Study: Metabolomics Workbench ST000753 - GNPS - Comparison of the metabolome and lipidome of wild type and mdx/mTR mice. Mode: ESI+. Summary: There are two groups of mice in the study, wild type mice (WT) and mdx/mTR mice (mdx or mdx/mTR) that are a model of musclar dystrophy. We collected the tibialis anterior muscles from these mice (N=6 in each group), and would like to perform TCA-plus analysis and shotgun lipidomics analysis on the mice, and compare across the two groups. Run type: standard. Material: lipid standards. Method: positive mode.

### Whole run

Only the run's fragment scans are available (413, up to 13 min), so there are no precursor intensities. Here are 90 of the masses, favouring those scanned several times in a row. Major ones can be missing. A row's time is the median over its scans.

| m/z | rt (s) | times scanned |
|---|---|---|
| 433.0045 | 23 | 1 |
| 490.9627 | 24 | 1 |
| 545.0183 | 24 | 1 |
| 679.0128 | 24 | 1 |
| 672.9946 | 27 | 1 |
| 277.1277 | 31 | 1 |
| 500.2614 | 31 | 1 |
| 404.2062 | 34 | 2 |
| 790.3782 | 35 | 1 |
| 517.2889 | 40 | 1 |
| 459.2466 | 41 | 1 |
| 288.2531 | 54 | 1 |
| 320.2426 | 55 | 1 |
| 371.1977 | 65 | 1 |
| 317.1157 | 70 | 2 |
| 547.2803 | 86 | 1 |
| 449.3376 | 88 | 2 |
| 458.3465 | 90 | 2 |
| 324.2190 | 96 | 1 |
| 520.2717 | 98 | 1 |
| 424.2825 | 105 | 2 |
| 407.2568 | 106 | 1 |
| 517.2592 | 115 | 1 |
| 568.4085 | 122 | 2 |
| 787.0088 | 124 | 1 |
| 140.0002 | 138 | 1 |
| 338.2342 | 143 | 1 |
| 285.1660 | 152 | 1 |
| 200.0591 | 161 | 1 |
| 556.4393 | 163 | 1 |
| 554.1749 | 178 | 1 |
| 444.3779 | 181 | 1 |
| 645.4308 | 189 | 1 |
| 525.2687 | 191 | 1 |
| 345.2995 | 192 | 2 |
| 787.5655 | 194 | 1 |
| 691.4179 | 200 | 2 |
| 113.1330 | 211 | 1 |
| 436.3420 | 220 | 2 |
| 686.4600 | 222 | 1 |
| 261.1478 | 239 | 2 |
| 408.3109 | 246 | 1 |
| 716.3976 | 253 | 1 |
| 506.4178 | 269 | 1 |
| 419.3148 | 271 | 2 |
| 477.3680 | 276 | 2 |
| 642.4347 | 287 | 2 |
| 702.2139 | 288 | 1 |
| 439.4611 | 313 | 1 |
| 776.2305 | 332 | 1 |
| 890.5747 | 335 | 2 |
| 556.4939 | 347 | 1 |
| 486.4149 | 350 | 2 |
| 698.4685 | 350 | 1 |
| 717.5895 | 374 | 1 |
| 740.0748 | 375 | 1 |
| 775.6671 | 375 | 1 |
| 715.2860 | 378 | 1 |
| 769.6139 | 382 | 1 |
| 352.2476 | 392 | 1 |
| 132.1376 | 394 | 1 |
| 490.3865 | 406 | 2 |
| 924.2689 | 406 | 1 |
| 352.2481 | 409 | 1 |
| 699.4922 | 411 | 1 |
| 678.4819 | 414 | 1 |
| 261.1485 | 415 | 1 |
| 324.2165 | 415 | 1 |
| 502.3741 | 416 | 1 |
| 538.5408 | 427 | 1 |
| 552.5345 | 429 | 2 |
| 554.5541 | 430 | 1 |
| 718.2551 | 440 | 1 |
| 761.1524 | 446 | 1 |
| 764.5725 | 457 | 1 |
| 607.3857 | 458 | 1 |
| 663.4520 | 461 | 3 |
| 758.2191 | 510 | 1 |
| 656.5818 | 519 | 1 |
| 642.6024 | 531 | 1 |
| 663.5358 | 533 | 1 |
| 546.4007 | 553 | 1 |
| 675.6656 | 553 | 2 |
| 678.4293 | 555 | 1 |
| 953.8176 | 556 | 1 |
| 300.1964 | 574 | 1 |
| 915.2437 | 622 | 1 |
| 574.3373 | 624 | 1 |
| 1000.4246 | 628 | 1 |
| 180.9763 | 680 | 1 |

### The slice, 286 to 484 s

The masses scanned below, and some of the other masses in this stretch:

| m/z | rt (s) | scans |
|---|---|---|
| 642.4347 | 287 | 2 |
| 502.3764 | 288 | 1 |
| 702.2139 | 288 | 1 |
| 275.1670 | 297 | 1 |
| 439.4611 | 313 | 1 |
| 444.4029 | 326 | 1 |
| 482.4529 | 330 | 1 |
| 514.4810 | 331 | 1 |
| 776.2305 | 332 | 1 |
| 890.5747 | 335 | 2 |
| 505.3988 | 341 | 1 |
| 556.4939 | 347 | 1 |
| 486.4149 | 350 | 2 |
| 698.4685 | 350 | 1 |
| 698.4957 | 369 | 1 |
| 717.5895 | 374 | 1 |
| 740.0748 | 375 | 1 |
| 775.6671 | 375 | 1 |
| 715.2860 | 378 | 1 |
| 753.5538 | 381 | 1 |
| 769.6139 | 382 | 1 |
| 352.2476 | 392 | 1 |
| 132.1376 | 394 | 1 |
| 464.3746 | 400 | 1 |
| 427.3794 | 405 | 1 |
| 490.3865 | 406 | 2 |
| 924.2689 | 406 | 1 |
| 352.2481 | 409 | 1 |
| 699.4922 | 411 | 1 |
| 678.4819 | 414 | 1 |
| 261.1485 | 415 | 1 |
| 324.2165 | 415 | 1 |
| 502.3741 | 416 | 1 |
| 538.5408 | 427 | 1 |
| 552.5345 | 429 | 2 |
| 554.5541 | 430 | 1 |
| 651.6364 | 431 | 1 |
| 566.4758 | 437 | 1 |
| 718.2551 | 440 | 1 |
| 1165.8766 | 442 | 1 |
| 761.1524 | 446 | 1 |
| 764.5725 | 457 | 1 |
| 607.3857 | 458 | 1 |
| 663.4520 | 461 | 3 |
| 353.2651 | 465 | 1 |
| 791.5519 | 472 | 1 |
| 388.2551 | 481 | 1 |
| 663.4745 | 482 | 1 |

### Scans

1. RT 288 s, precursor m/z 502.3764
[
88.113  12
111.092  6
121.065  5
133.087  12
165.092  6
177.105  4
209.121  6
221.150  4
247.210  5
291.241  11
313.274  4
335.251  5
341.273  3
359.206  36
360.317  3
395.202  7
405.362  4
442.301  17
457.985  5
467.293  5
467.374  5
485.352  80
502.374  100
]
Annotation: Precursor loses NH3 to 485.352. Fragments with one fitting formula: 165.092 C10H13O2+, 121.065 C8H9O+, 111.092 C6H11N2+, 88.113 C5H14N+.

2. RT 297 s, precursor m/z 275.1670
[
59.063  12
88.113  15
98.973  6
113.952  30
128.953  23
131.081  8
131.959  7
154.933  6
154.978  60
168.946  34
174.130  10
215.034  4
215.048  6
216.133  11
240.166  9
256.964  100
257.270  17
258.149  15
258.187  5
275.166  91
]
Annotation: Unassigned.

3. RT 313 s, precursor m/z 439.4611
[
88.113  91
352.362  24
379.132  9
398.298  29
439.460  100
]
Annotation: Best ion formula, uncertain: C28H59N2O+.
Peak assignments:
  88.113 C5H14N+
  439.460 C28H59N2O+ precursor

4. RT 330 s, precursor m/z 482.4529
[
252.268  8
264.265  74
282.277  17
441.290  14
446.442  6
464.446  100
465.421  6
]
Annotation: Best ion formula, uncertain: C30H60NO3+. This scan alone may not settle the call.

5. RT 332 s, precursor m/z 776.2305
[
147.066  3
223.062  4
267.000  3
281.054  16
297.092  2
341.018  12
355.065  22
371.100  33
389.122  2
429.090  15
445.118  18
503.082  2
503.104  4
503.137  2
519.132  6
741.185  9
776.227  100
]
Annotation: Reads as siloxane background ion.

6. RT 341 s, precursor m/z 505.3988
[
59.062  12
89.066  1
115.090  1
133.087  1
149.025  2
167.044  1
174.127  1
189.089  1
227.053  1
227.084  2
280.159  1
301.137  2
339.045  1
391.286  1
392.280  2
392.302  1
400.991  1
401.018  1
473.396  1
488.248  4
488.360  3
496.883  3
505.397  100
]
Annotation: Fragments with one fitting formula: 174.127 C12H16N+, 133.087 C6H13O3+.

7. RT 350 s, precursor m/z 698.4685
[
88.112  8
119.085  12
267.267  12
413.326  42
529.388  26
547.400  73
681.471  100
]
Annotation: Fragments with one fitting formula: 119.085 C9H11+, 88.112 C5H14N+.

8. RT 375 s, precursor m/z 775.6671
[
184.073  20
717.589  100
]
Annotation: Likely the lipid SM 39:0;O2 (C44H91N2O6P, [M+H]+).
Peak assignments:
  184.073 C5H15NO4P+
  717.589 C40H82N2O6P+

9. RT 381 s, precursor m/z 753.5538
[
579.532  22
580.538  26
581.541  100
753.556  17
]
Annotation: Best ion formula, uncertain: C40H80O10P+. The selected precursor is its M+2 isotope peak.

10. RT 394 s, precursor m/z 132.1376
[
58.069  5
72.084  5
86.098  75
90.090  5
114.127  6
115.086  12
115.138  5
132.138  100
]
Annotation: Fragments with one fitting formula: 114.127 C7H16N+.

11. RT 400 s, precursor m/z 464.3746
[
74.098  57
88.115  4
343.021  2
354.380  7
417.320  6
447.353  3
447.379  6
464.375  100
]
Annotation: Best ion formula, uncertain: C28H50NO4+. This scan alone may not settle the call.

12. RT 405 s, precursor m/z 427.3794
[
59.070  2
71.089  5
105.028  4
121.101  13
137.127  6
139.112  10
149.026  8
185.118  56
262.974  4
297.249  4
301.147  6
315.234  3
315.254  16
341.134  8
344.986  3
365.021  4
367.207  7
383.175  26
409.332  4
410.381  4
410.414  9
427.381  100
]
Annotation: Best ion formula, uncertain: C26H51O4+. Class: Fatty Acyls.
Peak assignments:
  121.101 C9H13+
  139.112 C9H15O+
  185.118 C10H17O3+
  315.254 C18H35O4+
  427.381 C26H51O4+ precursor

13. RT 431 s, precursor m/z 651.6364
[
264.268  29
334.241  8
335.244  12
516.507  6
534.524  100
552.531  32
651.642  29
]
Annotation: Likely the lipid Cer 41:2;O2 (C41H79NO3, [M+NH4]+).
Peak assignments:
  264.268 C18H34N+
  534.524 C35H68NO2+
  651.642 C41H83N2O3+ precursor

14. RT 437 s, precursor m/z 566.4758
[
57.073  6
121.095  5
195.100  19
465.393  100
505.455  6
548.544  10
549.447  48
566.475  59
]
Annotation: Ranked ion formulas (unconfirmed): C34H64NO5+ 0.90. If right, neutral C34H60O5, [M+NH4]+. If C34H64NO5+: peaks explained: 549.447 C34H61O5+, 465.393 C29H53O4+, 195.100 C11H15O3+. Precursor loses NH3 to 549.447.

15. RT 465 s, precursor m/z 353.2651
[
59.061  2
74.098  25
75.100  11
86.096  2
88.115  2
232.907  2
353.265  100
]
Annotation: Fragments with one fitting formula: 86.096 C5H12N+, 59.061 C2H7N2+.

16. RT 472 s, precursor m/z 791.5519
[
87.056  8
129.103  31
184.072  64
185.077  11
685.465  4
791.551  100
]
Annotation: Fragments with one fitting formula: 129.103 C6H13N2O+, 87.056 C3H7N2O+.

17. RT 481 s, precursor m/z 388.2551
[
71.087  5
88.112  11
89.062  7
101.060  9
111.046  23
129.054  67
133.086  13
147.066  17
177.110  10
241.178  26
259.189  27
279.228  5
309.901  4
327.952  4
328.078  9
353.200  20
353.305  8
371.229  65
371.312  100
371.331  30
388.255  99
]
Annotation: Best ion formula, uncertain: C16H38NO9+.
Peak assignments:
  101.060 C5H9O2+
  129.054 C6H9O3+
  133.086 C6H13O3+
  147.066 C6H11O4+
  259.189 C14H27O4+
  371.229 C16H35O9+
  388.255 C16H38NO9+ precursor

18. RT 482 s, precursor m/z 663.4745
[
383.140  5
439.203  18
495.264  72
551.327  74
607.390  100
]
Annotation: Best ion formula, uncertain: C41H68KO4+. This ion alone may not settle the call.

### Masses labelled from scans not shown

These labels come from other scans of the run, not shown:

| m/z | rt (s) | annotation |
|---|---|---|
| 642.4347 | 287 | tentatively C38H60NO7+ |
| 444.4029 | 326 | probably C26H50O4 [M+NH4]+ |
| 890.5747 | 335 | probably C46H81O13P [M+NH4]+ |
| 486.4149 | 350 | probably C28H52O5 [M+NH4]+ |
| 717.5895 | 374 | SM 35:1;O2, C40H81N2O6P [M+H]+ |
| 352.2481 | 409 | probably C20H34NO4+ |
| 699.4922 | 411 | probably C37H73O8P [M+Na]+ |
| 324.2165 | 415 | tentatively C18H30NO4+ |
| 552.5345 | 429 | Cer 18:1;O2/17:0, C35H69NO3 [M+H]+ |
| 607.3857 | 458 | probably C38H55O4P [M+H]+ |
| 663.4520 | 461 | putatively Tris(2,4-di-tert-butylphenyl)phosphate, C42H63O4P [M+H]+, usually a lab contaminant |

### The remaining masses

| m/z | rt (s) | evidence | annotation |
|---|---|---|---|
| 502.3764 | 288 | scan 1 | no label |
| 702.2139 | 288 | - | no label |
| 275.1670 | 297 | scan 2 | no label |
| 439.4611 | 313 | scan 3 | tentatively C28H59N2O+ |
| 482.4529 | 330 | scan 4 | tentatively C30H60NO3+ |
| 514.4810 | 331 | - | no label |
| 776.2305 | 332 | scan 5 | probably a siloxane background ion |
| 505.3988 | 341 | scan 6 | no label |
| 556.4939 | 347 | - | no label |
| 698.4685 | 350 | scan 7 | no label |
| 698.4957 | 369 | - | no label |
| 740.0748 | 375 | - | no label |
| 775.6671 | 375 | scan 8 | likely SM 39:0;O2, C44H91N2O6P [M+H]+ |
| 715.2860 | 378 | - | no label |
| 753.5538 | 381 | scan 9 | perhaps an isotope peak of C40H80O10P+ |
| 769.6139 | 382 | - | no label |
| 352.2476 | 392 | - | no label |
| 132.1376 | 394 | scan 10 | no label |
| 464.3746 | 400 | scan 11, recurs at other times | tentatively C28H50NO4+ (perhaps background, or a peak's tail) |
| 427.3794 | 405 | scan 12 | tentatively C26H51O4+ |
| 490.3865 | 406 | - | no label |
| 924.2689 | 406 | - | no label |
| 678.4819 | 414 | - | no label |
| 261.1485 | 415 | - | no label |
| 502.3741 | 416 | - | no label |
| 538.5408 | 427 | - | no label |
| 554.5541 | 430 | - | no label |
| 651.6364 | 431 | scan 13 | likely Cer 41:2;O2, C41H79NO3 [M+NH4]+ |
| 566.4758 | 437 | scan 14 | no label |
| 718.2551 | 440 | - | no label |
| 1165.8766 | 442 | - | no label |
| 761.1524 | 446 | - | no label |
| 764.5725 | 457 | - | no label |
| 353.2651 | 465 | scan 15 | no label |
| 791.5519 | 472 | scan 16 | no label |
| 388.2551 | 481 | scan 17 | tentatively C16H38NO9+ |
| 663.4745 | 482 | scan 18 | tentatively C41H68KO4+ |